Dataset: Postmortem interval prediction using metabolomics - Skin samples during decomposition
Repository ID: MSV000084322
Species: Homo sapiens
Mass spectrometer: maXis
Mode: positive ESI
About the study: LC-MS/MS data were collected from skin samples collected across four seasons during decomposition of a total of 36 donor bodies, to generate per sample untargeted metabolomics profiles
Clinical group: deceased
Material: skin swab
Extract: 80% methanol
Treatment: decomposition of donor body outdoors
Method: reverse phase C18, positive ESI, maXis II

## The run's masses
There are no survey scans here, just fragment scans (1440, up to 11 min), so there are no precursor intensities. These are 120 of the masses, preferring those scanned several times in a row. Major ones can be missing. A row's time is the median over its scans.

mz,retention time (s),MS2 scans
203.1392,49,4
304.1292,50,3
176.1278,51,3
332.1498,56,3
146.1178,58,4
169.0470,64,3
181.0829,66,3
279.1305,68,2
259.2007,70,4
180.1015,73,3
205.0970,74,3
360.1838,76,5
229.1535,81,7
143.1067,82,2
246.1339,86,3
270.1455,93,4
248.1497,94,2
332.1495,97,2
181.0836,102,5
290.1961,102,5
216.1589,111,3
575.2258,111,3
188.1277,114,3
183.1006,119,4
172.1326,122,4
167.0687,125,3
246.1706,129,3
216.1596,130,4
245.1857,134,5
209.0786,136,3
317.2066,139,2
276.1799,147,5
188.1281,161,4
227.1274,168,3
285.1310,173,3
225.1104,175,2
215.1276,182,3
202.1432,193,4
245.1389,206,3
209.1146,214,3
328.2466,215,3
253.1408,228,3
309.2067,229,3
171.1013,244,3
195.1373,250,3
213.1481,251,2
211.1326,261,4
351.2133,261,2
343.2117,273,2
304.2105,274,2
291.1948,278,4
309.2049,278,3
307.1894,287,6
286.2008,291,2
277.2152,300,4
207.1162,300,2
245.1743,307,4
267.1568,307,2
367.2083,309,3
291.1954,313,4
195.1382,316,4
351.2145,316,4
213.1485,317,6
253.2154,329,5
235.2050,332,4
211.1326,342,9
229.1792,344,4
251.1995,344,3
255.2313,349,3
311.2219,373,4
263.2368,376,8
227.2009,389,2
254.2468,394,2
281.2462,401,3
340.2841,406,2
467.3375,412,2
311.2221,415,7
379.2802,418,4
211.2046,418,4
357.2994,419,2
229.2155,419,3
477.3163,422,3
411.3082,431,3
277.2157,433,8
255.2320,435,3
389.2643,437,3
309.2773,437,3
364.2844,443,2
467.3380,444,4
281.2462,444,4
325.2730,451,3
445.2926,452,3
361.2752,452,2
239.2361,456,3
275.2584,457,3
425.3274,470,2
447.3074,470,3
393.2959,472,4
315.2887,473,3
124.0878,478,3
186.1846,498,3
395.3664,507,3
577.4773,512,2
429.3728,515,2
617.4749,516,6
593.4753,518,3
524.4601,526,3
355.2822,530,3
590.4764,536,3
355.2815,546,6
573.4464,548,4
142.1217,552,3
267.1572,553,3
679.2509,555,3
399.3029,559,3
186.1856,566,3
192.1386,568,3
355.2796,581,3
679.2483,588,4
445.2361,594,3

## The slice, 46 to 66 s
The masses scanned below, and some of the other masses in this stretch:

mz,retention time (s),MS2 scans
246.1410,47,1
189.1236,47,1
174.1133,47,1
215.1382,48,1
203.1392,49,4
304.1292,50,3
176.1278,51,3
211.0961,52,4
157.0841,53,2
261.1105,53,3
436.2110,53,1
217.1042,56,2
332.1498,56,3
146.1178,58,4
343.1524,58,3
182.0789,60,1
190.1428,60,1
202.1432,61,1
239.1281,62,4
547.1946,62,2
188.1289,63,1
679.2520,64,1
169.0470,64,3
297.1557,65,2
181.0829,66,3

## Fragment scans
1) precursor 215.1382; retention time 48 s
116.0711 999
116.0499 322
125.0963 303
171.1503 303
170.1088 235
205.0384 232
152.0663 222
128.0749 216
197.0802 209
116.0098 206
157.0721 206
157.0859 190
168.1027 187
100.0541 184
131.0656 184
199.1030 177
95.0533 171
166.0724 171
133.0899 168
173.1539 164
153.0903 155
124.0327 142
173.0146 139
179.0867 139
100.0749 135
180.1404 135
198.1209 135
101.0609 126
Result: Tentative composition C10H19N2O3+. This ion alone may not settle the call.

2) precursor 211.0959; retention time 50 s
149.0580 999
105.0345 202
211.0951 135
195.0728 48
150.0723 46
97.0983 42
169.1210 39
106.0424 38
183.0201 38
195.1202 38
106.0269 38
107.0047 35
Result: The ion is C11H15O4+. A better scan would help confirm this. Some main peaks are unassigned, so the spectrum may be mixed.

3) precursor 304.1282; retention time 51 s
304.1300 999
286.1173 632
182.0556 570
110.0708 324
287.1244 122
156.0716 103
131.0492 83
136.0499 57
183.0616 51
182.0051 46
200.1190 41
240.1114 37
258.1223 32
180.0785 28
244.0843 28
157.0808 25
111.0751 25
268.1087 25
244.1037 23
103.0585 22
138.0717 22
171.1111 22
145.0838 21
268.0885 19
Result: Ion C15H18N3O4+, likely [M+H]+ of C15H17N3O4; structure open. Estimated probability 0.96. Likely class: Carboxylic acids and derivatives.
Possible structures for C15H17N3O4 [M+H]+ (probability): O=C(CC(O)c1ccccc1)NC(Cc1cnc[nH]1)C(=O)O (in silico) (0.17) | not listed (0.83)
Annotated peaks: 110.0708 C5H8N3+ (C10H10O4 lost) | 131.0492 C9H7O+ (C6H11N3O3 lost) | 136.0499 C6H6N3O+ (C9H12O3 lost) | 182.0556 C7H8N3O3+ (C8H10O lost) | 200.1190 C12H14N3+ (C3H4O4 lost) | 240.1114 C14H14N3O+ (CH2O2 + H2O lost) | 258.1223 C14H16N3O2+ (CH2O2 lost) | 286.1173 C15H16N3O3+ (H2O lost) | 304.1300 C15H18N3O4+ precursor

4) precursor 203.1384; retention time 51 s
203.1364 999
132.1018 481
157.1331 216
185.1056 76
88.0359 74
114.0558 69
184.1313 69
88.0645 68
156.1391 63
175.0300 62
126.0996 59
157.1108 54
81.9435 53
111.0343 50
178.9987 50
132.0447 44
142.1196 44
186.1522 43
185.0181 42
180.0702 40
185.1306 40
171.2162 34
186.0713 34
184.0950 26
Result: Precursor loses CH2O2 to 157.1331. Candidate ion formulas, none certain: C9H19N2O3+ 0.79. If right, neutral C9H18N2O3, [M+H]+. If C9H19N2O3+: assigned ions: 185.1306 C9H17N2O2+, 157.1331 C8H17N2O+, 132.1018 C6H14NO2+, 114.0558 C5H8NO2+.

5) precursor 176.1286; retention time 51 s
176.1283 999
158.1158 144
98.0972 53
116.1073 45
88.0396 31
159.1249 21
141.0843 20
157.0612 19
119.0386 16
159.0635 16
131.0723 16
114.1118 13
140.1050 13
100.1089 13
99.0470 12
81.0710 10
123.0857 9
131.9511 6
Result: Ion C8H18NO3+, likely [M+H]+ of C8H17NO3; structure open.

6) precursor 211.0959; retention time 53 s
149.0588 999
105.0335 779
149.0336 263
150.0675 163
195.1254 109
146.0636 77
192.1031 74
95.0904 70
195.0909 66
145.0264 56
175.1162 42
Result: Likely 2-(2-Hydroxyethoxy)ethyl benzoate, O=C(OCCOCCO)c1ccccc1 (C11H14O4, [M+H]+). Estimated probability 0.77. Likely class: Benzene and substituted derivatives. A better scan would help confirm this.
Possible structures for C11H14O4 [M+H]+ (probability): 2-(2-Hydroxyethoxy)ethyl benzoate, O=C(OCCOCCO)c1ccccc1 (0.77) | not listed (0.23)
Annotated peaks: 105.0335 C7H5O+ benzoyl | 149.0588 C9H9O2+ (piece *CCOC(=O)c1ccccc1)

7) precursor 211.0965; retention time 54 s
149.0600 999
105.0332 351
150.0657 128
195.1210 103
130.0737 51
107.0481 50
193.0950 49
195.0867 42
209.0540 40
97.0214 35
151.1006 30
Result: Likely 2-(2-Hydroxyethoxy)ethyl benzoate, O=C(OCCOCCO)c1ccccc1 (C11H14O4, [M+H]+). Estimated probability 0.74. Likely class: Benzene and substituted derivatives. A better scan would help confirm this.
Possible structures for C11H14O4 [M+H]+ (probability): 2-(2-Hydroxyethoxy)ethyl benzoate, O=C(OCCOCCO)c1ccccc1 (0.74) | not listed (0.26)
Annotated peaks: 105.0332 C7H5O+ benzoyl | 107.0481 C7H7O+ (piece *C(=O)c1ccccc1) | 149.0600 C9H9O2+ (piece *CCOC(=O)c1ccccc1)

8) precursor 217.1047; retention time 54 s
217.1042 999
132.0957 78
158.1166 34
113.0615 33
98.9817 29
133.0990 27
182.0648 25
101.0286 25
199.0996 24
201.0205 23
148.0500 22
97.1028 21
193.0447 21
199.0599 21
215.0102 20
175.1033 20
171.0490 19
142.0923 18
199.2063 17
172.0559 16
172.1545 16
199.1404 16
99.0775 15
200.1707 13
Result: Small ions: 113.0615 C6H9O2+.

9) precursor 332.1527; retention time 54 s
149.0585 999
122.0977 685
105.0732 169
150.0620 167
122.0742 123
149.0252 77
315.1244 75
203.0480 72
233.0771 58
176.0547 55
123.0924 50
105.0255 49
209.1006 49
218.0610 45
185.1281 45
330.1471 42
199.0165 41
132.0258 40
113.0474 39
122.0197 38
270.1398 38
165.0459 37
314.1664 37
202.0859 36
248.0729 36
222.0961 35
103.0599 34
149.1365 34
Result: Small ions: 123.0924 C7H11N2+, 122.0977 C8H12N+. Candidate ion formulas, none certain: C16H22N5OS+ 0.19.

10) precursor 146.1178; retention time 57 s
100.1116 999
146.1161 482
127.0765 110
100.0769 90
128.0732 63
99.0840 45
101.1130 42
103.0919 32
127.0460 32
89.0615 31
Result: The ion is C7H16NO2+. Estimated probability 0.97. Likely class: Carboxylic acids and derivatives. A better scan would help confirm this.
Annotated peaks: 100.0769 C5H10NO+ (C2H6O lost) | 100.1116 C6H14N+ (CH2O2 lost) | 146.1161 C7H16NO2+ precursor

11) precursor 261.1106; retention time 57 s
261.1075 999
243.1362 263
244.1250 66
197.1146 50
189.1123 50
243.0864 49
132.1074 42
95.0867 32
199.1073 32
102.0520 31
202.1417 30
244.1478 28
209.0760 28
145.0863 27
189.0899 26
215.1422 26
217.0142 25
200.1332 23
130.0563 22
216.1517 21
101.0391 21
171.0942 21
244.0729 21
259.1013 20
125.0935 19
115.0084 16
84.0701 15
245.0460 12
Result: Small ions: 101.0391 C8H5+, 95.0867 C7H11+.

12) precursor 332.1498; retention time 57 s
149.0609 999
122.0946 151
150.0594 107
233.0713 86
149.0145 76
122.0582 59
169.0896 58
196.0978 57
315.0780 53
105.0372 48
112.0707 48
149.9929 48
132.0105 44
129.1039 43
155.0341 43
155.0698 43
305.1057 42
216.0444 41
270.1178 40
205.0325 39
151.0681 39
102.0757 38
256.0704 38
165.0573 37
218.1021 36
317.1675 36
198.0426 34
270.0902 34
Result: Ion C18H22NO5+, likely [M+NH4]+ of C18H18O5; structure open. A better scan would help confirm this. Estimated probability 0.71.
Possible structures for C18H18O5 [M+NH4]+ (probability): Diethylene glycol dibenzoate, O=C(OCCOCCOC(=O)c1ccccc1)c1ccccc1 (0.32) | not listed (0.68)
Annotated peaks: 149.0609 C9H9O2+ (C9H13NO3 lost) | 155.0341 C7H7O4+ (C11H15NO lost) | 155.0698 C8H11O3+ (C10H11NO2 lost) | 196.0978 C10H14NO3+ (C8H8O2 lost)

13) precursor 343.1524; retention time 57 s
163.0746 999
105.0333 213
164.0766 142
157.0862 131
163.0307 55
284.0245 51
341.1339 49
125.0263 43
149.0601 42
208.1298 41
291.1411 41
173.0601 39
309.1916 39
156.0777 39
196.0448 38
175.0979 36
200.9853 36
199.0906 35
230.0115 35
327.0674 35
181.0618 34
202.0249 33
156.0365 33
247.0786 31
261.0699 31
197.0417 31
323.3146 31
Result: [M+H]+ of C20H22O5; best candidate, uncertain: Di(propylene glycol) dibenzoate, CC(COCC(C)OC(=O)c1ccccc1)OC(=O)c1ccccc1. Estimated probability 0.54.
Possible structures for C20H22O5 [M+H]+ (probability): Di(propylene glycol) dibenzoate, CC(COCC(C)OC(=O)c1ccccc1)OC(=O)c1ccccc1 (0.54) | 2-(2-benzoyloxypropoxy)propyl benzoate, CC(COC(=O)c1ccccc1)OCC(C)OC(=O)c1ccccc1 (0.09) | 3-(3-benzoyloxypropoxy)propyl benzoate, O=C(OCCCOCCCOC(=O)c1ccccc1)c1ccccc1 (0.06) | not listed (0.31)
Annotated peaks: 105.0333 C7H5O+ | 149.0601 C9H9O2+ (C11H14O3 lost) | 157.0862 C8H13O3+ (C12H10O2 lost) | 163.0746 C10H11O2+ (C10H12O3 lost)

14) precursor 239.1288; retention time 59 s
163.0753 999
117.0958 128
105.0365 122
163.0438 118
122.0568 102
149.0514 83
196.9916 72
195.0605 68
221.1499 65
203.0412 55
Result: Ion C13H19O4+, likely [M+H]+ of C13H18O4; structure open. Estimated probability 0.84. Likely class: Benzene and substituted derivatives. A better scan would help confirm this.
Possible structures for C13H18O4 [M+H]+ (probability): 1-(2-hydroxypropoxy)propan-2-yl benzoate, CC(O)COCC(C)OC(=O)c1ccccc1 (0.29) | 1-(1-hydroxypropan-2-yloxy)propan-2-yl benzoate, CC(CO)OCC(C)OC(=O)c1ccccc1 (0.06) | not listed (0.65)
Annotated peaks: 163.0753 C10H11O2+ (C3H8O2 lost)

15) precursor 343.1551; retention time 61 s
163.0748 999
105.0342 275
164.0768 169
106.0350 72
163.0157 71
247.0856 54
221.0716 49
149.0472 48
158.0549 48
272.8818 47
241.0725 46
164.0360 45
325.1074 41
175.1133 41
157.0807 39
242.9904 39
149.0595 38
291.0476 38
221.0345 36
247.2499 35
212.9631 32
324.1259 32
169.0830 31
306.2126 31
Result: [M+H]+ of C20H22O5; best candidate, uncertain: Di(propylene glycol) dibenzoate, CC(COCC(C)OC(=O)c1ccccc1)OC(=O)c1ccccc1. A better scan would help confirm this. Estimated probability 0.59.
Possible structures for C20H22O5 [M+H]+ (probability): Di(propylene glycol) dibenzoate, CC(COCC(C)OC(=O)c1ccccc1)OC(=O)c1ccccc1 (0.59) | 2-(2-benzoyloxypropoxy)propyl benzoate, CC(COC(=O)c1ccccc1)OCC(C)OC(=O)c1ccccc1 (0.07) | 3-(3-benzoyloxypropoxy)propyl benzoate, O=C(OCCCOCCCOC(=O)c1ccccc1)c1ccccc1 (0.04) | not listed (0.30)
Annotated peaks: 105.0342 C7H5O+ | 163.0748 C10H11O2+ (C10H12O3 lost) | 175.1133 C12H15O+ (C8H8O4 lost)

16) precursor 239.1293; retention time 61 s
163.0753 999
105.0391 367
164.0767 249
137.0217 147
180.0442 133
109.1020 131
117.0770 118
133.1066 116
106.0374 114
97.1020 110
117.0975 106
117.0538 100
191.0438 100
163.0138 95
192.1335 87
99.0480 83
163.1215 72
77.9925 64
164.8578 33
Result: Ion C13H19O4+, likely [M+H]+ of C13H18O4; structure open. Estimated probability 0.92. Likely class: Benzene and substituted derivatives. A better scan would help confirm this.
Annotated peaks: 97.1020 C7H13+ (C6H6O4 lost) | 109.1020 C8H13+ (C5H6O4 lost) | 117.0538 C5H9O3+ (C8H10O lost) | 137.0217 C7H5O3+ (C6H14O lost) | 163.0753 C10H11O2+ (C3H8O2 lost)

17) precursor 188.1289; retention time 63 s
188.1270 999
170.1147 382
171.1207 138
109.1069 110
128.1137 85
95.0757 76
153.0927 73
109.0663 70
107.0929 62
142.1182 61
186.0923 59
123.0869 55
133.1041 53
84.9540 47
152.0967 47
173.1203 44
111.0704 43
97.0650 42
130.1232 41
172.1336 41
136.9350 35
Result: Tentative composition C9H18NO3+. A better scan would help confirm this.

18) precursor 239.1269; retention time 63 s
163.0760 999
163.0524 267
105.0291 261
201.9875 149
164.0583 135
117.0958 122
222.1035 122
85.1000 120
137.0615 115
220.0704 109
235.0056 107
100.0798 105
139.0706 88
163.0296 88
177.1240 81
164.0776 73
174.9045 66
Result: The ion is C13H19O4+. A better scan would help confirm this.

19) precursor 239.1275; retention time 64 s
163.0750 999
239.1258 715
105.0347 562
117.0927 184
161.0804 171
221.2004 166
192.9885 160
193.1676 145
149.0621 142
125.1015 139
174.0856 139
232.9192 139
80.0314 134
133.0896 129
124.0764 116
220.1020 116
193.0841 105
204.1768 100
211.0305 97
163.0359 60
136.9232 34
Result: Ion C13H19O4+, likely [M+H]+ of C13H18O4; structure open. Estimated probability 0.93. Likely class: Benzene and substituted derivatives. A better scan would help confirm this.
Annotated peaks: 105.0347 C7H5O+ (C6H14O3 lost) | 117.0927 C6H13O2+ (C7H6O2 lost) | 161.0804 C7H13O4+ (C6H6 lost) | 163.0750 C10H11O2+ (C3H8O2 lost) | 193.0841 C11H13O3+ (C2H6O lost) | 239.1258 C13H19O4+ precursor

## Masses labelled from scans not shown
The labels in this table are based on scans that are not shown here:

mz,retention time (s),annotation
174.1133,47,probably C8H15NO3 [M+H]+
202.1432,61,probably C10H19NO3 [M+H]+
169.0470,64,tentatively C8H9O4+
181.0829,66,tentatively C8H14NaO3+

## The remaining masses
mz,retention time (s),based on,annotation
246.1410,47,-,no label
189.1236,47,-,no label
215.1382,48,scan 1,tentatively C10H19N2O3+
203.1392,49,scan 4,no label
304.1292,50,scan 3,probably C15H17N3O4 [M+H]+
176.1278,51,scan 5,probably C8H17NO3 [M+H]+
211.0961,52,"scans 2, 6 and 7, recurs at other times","likely 2-(2-Hydroxyethoxy)ethyl benzoate, C11H14O4 [M+H]+, usually a lab contaminant (perhaps background, or a peak's tail)"
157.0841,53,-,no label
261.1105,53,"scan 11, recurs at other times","no label (perhaps background, or a peak's tail)"
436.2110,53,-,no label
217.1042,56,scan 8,no label
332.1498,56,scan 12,probably C18H18O5 [M+NH4]+
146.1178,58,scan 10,probably C7H16NO2+
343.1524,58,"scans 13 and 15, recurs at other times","tentatively Di(propylene glycol) dibenzoate, C20H22O5 [M+H]+, usually a lab contaminant (perhaps background, or a peak's tail)"
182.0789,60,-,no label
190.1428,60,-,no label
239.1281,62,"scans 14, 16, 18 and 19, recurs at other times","probably C13H18O4 [M+H]+ (perhaps background, or a peak's tail)"
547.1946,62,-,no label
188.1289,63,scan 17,tentatively C9H18NO3+
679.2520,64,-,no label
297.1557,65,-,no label